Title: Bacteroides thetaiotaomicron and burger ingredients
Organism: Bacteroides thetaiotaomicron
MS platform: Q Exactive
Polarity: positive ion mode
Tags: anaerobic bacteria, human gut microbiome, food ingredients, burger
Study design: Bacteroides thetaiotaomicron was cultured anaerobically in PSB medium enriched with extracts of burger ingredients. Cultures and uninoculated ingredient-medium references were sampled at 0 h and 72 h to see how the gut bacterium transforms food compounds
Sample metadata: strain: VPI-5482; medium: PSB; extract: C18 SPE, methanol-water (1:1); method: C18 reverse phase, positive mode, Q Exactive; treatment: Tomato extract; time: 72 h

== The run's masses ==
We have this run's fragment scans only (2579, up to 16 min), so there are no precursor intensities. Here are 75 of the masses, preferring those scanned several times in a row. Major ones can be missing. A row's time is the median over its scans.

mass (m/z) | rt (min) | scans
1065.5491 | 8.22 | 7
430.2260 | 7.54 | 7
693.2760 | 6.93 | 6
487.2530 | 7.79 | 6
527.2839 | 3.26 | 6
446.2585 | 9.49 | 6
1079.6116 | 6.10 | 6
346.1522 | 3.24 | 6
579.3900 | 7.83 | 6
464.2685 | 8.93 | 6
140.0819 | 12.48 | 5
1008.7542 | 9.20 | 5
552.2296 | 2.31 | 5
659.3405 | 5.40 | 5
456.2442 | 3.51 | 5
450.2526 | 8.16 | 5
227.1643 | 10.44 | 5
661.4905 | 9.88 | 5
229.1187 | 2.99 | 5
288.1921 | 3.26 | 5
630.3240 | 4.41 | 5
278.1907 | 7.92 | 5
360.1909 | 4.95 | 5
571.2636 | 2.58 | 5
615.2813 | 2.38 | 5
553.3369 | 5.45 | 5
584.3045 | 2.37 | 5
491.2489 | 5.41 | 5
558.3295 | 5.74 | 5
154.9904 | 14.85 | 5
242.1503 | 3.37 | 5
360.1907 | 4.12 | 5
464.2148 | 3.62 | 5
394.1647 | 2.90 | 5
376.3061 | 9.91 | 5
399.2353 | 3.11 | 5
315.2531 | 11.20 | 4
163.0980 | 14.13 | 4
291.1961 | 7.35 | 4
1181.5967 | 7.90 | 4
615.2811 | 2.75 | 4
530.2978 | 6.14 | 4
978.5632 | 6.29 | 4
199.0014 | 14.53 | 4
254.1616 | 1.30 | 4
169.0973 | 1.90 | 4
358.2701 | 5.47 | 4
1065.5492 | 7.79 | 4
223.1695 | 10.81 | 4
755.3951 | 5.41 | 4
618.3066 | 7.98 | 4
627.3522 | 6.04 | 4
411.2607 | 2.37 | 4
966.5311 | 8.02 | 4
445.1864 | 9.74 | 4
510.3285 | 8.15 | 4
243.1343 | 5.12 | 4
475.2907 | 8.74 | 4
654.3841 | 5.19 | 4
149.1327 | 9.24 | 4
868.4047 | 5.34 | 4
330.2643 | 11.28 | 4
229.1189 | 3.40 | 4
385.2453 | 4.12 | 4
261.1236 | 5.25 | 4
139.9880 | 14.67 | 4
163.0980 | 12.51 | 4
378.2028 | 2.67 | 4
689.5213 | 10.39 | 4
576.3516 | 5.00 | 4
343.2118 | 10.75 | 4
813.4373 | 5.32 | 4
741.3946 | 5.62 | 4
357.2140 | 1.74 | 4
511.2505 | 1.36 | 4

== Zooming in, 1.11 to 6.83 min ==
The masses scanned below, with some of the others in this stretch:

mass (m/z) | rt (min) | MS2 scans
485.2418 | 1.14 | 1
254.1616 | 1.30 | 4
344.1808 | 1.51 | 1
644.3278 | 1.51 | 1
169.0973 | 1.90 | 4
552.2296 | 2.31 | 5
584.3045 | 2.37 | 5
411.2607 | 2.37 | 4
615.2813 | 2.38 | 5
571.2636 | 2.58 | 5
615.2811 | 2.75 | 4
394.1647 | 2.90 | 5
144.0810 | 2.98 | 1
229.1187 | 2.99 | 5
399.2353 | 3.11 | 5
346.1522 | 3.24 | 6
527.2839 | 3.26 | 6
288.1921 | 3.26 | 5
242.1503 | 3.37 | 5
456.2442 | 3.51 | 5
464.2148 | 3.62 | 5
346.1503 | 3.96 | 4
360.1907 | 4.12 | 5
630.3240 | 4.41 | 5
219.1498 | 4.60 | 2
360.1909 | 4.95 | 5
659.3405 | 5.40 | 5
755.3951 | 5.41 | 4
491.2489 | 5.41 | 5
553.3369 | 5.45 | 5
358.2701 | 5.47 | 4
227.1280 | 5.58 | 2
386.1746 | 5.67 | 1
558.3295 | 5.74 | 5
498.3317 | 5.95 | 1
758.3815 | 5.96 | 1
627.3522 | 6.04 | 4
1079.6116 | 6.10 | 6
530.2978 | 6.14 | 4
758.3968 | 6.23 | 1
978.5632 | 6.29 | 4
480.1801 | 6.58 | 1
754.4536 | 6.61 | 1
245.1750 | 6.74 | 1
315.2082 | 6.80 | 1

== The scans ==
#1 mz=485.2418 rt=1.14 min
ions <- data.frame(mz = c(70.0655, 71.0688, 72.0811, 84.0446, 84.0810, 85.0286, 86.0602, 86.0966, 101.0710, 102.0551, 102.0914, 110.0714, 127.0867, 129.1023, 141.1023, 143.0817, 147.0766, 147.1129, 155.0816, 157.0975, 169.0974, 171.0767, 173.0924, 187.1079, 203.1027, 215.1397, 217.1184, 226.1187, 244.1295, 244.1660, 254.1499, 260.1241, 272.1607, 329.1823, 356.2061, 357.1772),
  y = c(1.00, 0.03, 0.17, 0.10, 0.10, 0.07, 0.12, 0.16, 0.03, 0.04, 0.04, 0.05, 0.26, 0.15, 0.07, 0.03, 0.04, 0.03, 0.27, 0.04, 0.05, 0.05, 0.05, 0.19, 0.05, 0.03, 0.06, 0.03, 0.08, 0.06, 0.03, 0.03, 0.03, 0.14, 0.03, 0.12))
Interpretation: By mass alone: 171.0767 C7H11N2O3+, 169.0974 C8H13N2O2+, 155.0816 C7H11N2O2+, 141.1023 C7H13N2O+, 129.1023 C6H13N2O+, 127.0867 C6H11N2O+, 86.0966 C5H12N+, 86.0602 C4H8NO+, 85.0286 C4H5O2+, 84.0810 C5H10N+, 84.0446 C4H6NO+, 72.0811 C4H10N+, 70.0655 C4H8N+.

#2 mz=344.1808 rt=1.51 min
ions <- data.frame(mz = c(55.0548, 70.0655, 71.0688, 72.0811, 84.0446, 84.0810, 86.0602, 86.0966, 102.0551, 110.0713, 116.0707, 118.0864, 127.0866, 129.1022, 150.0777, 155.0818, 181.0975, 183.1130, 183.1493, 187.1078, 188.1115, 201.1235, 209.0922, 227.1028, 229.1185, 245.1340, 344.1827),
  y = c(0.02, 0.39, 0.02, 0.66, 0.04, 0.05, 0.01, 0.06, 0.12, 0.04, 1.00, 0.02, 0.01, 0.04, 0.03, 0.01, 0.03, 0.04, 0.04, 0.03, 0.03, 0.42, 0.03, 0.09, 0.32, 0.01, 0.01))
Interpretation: Likely formula C15H25N3O6 ([M+H]+, ion C15H26N3O6+). Likely class: Carboxylic acids and derivatives.
Annotated peaks: 70.0655 C4H8N+; 72.0811 C4H10N+; 84.0446 C4H6NO+; 84.0810 C5H10N+; 86.0966 C5H12N+; 102.0551 C4H8NO2+; 116.0707 C5H10NO2+; 183.1130 C9H15N2O2+; 201.1235 C9H17N2O3+; 227.1028 C10H15N2O4+; 229.1185 C10H17N2O4+; 344.1827 C15H26N3O6+ (precursor)

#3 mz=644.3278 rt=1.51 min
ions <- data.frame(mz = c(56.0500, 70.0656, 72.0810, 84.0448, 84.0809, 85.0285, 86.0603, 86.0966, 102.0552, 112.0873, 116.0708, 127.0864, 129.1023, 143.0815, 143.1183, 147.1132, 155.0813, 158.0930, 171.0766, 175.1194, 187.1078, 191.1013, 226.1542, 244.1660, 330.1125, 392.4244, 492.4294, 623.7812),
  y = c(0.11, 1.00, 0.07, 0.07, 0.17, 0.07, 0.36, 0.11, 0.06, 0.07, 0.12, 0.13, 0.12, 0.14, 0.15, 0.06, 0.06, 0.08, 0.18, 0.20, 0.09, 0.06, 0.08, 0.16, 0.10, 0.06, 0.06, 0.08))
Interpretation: By mass alone: 171.0766 C7H11N2O3+, 147.1132 C6H15N2O2+, 143.1183 C7H15N2O+, 143.0815 C6H11N2O2+, 129.1023 C6H13N2O+, 127.0864 C6H11N2O+, 116.0708 C5H10NO2+, 112.0873 C5H10N3+, 102.0552 C4H8NO2+, 86.0966 C5H12N+, 86.0603 C4H8NO+, 85.0285 C4H5O2+, 84.0809 C5H10N+, 84.0448 C4H6NO+, 72.0810 C4H10N+, 70.0656 C4H8N+, 56.0500 C3H6N+.

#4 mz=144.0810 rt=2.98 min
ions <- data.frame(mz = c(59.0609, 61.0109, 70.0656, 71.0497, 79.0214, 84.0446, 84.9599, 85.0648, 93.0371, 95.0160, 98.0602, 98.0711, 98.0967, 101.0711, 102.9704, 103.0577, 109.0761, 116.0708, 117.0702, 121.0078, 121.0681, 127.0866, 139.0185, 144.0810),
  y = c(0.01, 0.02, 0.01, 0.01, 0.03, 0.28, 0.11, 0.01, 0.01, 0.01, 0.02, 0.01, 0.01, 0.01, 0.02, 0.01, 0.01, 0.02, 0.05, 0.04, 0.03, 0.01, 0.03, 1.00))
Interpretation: Best ion formula, uncertain: C10H10N+. May be an in-source fragment.

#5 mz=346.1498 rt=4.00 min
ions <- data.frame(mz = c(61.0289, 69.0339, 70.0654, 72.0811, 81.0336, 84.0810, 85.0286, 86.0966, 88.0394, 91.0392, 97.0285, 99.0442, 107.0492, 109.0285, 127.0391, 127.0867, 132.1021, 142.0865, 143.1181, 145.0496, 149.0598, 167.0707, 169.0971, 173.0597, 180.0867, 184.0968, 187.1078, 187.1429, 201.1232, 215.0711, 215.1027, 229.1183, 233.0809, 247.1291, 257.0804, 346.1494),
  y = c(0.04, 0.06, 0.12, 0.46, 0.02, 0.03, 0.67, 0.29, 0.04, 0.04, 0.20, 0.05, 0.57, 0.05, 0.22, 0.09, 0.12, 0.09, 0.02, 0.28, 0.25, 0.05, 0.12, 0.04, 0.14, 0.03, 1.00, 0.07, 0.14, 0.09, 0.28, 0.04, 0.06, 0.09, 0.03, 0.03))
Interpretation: Ion formula C15H24NO8+; adduct and structure open. Likely class: Organooxygen compounds.
Annotated peaks: 69.0339 C4H5O+; 85.0286 C4H5O2+; 97.0285 C5H5O2+; 99.0442 C5H7O2+; 107.0492 C7H7O+; 109.0285 C6H5O2+; 127.0391 C6H7O3+; 145.0496 C6H9O4+; 149.0598 C9H9O2+; 167.0707 C9H11O3+; 173.0597 C11H9O2+; 180.0867 C6H14NO5+; 215.0711 C13H11O3+; 233.0809 C13H13O4+; 346.1494 C15H24NO8+ (precursor)

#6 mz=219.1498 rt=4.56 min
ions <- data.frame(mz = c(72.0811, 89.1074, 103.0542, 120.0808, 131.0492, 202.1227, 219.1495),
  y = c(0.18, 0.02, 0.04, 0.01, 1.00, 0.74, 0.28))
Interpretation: [M+H]+ of C13H18N2O; best candidate, uncertain: Cinnamoyl putrescin, NCCCCNC(=O)C=Cc1ccccc1. Likely class: Cinnamic acids and derivatives.
Annotated peaks: 72.0811 C4H10N+; 131.0492 C9H7O+ loss of C4H12N2; 202.1227 C13H16NO+ loss of NH3; 219.1495 C13H19N2O+ (precursor)
Candidates for C13H18N2O [M+H]+, with the chance of each: Cinnamoyl putrescin, NCCCCNC(=O)C=Cc1ccccc1, p=0.67; something else, p=0.33

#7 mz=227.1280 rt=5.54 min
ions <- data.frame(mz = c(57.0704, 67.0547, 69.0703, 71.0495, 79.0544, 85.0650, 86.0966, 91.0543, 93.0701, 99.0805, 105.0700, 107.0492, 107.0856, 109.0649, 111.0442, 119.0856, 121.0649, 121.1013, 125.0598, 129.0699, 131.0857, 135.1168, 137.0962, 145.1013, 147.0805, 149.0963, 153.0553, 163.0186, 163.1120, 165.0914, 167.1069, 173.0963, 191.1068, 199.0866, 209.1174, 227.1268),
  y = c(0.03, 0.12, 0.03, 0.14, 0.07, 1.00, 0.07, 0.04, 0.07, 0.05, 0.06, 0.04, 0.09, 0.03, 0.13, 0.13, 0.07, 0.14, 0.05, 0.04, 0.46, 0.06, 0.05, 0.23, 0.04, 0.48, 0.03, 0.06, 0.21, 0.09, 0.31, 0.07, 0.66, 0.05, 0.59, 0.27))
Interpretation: [M+H]+ of C12H18O4, probably 12-hydroxyjasmonic acid, O=C(O)CC1CCC(=O)C1CC=CCCO. Likely class: Fatty Acyls.
Annotated peaks: 67.0547 C5H7+; 71.0495 C4H7O+; 79.0544 C6H7+; 85.0650 C5H9O+; 93.0701 C7H9+; 99.0805 C6H11O+; 105.0700 C8H9+; 107.0856 C8H11+; 111.0442 C6H7O2+; 119.0856 C9H11+; 121.0649 C8H9O+; 121.1013 C9H13+; 125.0598 C7H9O2+; 131.0857 C10H11+; 135.1168 C10H15+ loss of C2H4O4; 137.0962 C9H13O+ loss of C3H6O3; 145.1013 C11H13+; 149.0963 C10H13O+ loss of C2H6O3; 163.1120 C11H15O+ loss of CH2O2 + H2O; 165.0914 C10H13O2+ loss of C2H6O2; 167.1069 C10H15O2+ loss of C2H4O2; 173.0963 C12H13O+ loss of 3 H2O; 191.1068 C12H15O2+ loss of 2 H2O; 209.1174 C12H17O3+ loss of H2O; 227.1268 C12H19O4+ (precursor)
Candidates for C12H18O4 [M+H]+, with the chance of each: 12-hydroxyjasmonic acid, O=C(O)CC1CCC(=O)C1CC=CCCO, p=0.87; 5-[2-(5-acetyloxolan-2-yl)ethyl]oxolan-2-one, CC(=O)C1CCC(CCC2CCC(=O)O2)O1, p=0.03; something else, p=0.10

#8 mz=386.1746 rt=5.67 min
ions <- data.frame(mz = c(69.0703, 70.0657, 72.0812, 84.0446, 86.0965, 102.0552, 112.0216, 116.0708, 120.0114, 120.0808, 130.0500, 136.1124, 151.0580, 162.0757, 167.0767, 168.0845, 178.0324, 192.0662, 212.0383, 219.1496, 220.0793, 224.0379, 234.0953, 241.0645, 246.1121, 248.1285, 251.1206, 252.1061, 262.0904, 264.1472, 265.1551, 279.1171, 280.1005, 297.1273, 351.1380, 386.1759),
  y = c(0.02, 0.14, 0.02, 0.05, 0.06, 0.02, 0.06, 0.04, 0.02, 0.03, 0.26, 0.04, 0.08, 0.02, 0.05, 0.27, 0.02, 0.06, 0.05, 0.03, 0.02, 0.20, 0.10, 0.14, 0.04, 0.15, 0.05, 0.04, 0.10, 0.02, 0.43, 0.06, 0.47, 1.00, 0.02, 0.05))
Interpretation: Tentative formulas, best first: C17H28N3O5S+, score 0.52. The first would be C17H27N3O5S as [M+H]+. If C17H28N3O5S+: fragment formulas: 297.1273 C14H21N2O3S+, 280.1005 C14H18NO3S+, 279.1171 C14H19N2O2S+, 265.1551 C14H21N2O3+, 262.0904 C14H16NO2S+, 252.1061 C13H18NO2S+, 251.1206 C13H19N2OS+, 248.1285 C14H18NO3+, 241.0645 C10H13N2O3S+, 234.0953 C13H16NOS+, 224.0379 C10H10NO3S+, 212.0383 C9H10NO3S+, 192.0662 C10H10NO3+, 168.0845 C9H14NS+, 151.0580 C9H11S+, 130.0500 C5H8NO3+, 116.0708 C5H10NO2+, 112.0216 C5H6NS+, 86.0965 C5H12N+, 84.0446 C4H6NO+, 70.0657 C4H8N+.

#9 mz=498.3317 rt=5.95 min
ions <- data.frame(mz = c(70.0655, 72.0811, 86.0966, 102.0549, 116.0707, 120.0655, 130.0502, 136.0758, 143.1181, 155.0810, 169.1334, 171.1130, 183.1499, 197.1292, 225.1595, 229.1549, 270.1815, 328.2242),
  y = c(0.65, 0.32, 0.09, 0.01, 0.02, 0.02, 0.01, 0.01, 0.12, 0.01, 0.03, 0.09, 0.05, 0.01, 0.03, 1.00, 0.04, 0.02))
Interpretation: [M+H]+ of C24H43N5O6; a weak lead is CCC(C)C(N)C(=O)NC(C(=O)N1CCCC1C(=O)NC(C(=O)NC(C)C(=O)O)C(C)C)C(C)C or something close to it. Likely class: Polypeptides.
Annotated peaks: 70.0655 C4H8N+; 72.0811 C4H10N+; 86.0966 C5H12N+; 143.1181 C7H15N2O+; 171.1130 C8H15N2O2+; 183.1499 C10H19N2O+; 229.1549 C11H21N2O3+

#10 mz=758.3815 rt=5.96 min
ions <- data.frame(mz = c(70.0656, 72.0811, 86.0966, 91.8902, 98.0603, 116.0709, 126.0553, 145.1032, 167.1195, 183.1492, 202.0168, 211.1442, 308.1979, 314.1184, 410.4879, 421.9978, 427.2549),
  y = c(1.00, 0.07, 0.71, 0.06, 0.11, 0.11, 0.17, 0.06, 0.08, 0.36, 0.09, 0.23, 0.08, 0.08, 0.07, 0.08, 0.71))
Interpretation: By mass alone: 126.0553 C6H8NO2+, 116.0709 C5H10NO2+, 98.0603 C5H8NO+, 86.0966 C5H12N+, 72.0811 C4H10N+, 70.0656 C4H8N+.

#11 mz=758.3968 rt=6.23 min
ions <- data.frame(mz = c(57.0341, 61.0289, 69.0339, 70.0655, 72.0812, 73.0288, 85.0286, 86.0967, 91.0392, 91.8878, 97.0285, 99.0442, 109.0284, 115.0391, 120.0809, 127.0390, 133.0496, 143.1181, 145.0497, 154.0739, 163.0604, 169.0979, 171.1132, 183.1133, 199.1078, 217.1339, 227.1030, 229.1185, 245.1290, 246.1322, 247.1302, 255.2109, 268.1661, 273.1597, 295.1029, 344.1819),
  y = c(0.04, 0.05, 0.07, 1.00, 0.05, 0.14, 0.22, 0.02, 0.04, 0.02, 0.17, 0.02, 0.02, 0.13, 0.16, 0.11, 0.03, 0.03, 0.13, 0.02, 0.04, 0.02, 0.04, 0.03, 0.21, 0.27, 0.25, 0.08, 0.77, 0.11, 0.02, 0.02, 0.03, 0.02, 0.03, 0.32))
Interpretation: By mass alone: 145.0497 C6H9O4+, 127.0390 C6H7O3+, 120.0809 C8H10N+, 115.0391 C5H7O3+, 97.0285 C5H5O2+, 85.0286 C4H5O2+, 73.0288 C3H5O2+, 72.0812 C4H10N+, 70.0655 C4H8N+, 69.0339 C4H5O+.

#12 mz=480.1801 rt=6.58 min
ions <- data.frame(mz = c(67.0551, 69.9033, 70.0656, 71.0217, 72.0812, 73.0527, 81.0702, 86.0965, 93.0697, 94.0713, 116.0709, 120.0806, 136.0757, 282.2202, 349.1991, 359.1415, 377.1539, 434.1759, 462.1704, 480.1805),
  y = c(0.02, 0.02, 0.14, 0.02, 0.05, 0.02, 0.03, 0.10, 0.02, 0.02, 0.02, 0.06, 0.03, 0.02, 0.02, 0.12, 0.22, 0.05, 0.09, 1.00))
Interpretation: Mass differences fit H2O to 462.1704, CH2O2 to 434.1759. Tentative formulas, best first: C22H30N3O7S+, score 0.70. The first would be C22H29N3O7S as [M+H]+. If C22H30N3O7S+: assigned ions: 462.1704 C22H28N3O6S+, 434.1759 C21H28N3O5S+, 377.1539 C19H25N2O4S+, 359.1415 C19H23N2O3S+, 136.0757 C8H10NO+, 120.0806 C8H10N+, 116.0709 C5H10NO2+, 93.0697 C7H9+, 86.0965 C5H12N+, 81.0702 C6H9+, 72.0812 C4H10N+, 70.0656 C4H8N+, 67.0551 C5H7+.

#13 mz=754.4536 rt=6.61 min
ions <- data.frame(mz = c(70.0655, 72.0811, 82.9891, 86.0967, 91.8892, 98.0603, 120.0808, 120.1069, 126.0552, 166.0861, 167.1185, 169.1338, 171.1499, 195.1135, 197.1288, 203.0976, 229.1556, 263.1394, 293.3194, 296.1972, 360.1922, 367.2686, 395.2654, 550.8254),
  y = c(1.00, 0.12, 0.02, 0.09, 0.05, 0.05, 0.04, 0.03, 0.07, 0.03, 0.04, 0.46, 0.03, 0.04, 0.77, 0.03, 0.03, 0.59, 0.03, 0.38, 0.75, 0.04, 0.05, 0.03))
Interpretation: Likely formula C39H59N7O8 ([M+H]+, ion C39H60N7O8+). Likely class: Polypeptides.
Annotated peaks: 70.0655 C4H8N+; 72.0811 C4H10N+; 86.0967 C5H12N+; 98.0603 C5H8NO+; 120.0808 C8H10N+; 126.0552 C6H8NO2+; 169.1338 C9H17N2O+; 195.1135 C10H15N2O2+; 197.1288 C10H17N2O2+; 263.1394 C14H19N2O3+; 296.1972 C15H26N3O3+; 367.2686 C18H39O7+
Candidates for C39H59N7O8 [M+H]+, with the chance of each: CC(C)C(N)C(=O)N1CCCC1C(=O)NC(C(=O)NC(C(=O)N1CCCC1C(=O)N1CCCC1C(=O)NC(Cc1ccccc1)C(=O)O)C(C)C)C(C)C (in silico), p=0.12; something else, p=0.88

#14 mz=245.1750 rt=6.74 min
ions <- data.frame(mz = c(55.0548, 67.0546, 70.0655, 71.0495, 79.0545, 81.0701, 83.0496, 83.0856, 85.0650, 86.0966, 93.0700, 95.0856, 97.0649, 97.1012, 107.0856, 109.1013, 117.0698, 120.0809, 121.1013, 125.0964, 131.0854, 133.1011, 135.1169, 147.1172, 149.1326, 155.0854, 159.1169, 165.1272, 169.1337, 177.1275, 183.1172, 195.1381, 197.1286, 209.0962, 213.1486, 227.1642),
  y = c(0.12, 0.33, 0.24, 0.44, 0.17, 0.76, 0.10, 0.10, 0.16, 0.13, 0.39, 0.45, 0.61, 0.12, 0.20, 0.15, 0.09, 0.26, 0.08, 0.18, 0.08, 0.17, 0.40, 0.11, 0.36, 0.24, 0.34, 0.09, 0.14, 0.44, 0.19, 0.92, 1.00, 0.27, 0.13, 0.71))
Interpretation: Mass differences fit H2O to 227.1642, CH4O to 213.1486. By mass alone: 169.1337 C9H17N2O+, 125.0964 C8H13O+, 120.0809 C8H10N+, 109.1013 C8H13+, 97.1012 C7H13+, 97.0649 C6H9O+, 95.0856 C7H11+, 86.0966 C5H12N+, 85.0650 C5H9O+, 83.0856 C6H11+, 83.0496 C5H7O+, 81.0701 C6H9+, 71.0495 C4H7O+, 70.0655 C4H8N+, 67.0546 C5H7+, 55.0548 C4H7+.

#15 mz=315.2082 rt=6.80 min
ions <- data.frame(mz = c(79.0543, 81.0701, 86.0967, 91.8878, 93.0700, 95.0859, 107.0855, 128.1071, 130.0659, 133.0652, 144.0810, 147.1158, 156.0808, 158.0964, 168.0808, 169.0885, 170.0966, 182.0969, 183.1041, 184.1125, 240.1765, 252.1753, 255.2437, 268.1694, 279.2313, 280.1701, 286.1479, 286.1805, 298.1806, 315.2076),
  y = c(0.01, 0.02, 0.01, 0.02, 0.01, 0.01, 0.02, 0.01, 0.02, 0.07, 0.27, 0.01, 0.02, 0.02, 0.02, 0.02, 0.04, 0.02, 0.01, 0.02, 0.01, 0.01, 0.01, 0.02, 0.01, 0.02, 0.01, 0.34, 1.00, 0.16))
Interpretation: Likely formula C19H26N2O2 ([M+H]+, ion C19H27N2O2+).
Annotated peaks: 133.0652 C9H9O+; 144.0810 C10H10N+; 170.0966 C12H12N+; 286.1805 C18H24NO2+ loss of CH3N; 298.1806 C19H24NO2+ loss of NH3; 315.2076 C19H27N2O2+ (precursor)
Candidates for C19H26N2O2 [M+H]+, with the chance of each: O=C(O)CCCCCCCC1NCCc2c1[nH]c1ccccc21 (in silico), p=0.17; something else, p=0.83

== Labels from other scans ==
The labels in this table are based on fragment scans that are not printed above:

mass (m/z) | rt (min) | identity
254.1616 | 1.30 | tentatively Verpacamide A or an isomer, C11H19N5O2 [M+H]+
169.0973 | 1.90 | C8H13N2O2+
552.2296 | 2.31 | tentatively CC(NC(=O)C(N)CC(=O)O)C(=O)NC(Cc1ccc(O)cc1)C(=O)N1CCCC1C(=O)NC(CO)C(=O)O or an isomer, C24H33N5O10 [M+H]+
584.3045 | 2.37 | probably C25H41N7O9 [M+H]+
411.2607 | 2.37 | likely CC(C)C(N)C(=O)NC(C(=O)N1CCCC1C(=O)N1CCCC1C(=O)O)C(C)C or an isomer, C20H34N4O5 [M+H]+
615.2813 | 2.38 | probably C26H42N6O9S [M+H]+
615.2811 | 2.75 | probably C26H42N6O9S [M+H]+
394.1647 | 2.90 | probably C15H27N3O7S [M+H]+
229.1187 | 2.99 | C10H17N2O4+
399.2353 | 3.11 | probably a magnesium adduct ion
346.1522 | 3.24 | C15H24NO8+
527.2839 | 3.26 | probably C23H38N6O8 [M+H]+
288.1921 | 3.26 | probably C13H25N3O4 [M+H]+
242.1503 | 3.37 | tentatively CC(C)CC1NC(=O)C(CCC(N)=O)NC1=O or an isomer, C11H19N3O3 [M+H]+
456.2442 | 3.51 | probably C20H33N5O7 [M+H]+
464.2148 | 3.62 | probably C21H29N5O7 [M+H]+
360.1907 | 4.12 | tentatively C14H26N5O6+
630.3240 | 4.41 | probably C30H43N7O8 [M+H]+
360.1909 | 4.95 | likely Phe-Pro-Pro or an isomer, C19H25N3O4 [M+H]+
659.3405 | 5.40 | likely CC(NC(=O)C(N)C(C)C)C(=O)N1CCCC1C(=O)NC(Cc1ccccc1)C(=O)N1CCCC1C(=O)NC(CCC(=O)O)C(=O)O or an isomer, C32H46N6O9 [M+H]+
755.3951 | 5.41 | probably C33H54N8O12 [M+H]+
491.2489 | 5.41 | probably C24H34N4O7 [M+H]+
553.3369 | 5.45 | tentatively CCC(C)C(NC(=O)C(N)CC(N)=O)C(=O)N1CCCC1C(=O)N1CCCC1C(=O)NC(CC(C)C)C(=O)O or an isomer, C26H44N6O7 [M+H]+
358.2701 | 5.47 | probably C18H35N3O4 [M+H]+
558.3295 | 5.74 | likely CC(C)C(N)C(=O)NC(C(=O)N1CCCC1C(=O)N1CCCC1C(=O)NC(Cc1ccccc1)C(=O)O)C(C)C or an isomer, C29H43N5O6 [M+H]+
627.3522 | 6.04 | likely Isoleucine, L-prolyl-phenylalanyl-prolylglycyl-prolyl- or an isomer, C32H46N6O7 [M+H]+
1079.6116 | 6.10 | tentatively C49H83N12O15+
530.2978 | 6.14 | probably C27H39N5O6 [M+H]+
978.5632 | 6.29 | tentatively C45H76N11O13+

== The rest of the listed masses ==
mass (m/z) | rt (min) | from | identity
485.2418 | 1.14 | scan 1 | no label
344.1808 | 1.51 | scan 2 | probably C15H25N3O6 [M+H]+
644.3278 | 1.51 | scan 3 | no label
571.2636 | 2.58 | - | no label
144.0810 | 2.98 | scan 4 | tentatively C10H10N+
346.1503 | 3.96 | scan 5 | C15H24NO8+
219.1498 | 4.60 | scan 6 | tentatively Cinnamoyl putrescin, C13H18N2O [M+H]+
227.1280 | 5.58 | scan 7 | likely 12-hydroxyjasmonic acid, C12H18O4 [M+H]+
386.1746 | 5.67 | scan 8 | no label
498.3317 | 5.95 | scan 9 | tentatively CCC(C)C(N)C(=O)NC(C(=O)N1CCCC1C(=O)NC(C(=O)NC(C)C(=O)O)C(C)C)C(C)C or an isomer, C24H43N5O6 [M+H]+
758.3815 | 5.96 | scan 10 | no label
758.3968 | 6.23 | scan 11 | no label
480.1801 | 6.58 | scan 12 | no label
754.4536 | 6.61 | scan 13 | probably C39H59N7O8 [M+H]+
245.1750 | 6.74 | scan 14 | no label
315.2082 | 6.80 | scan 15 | probably C19H26N2O2 [M+H]+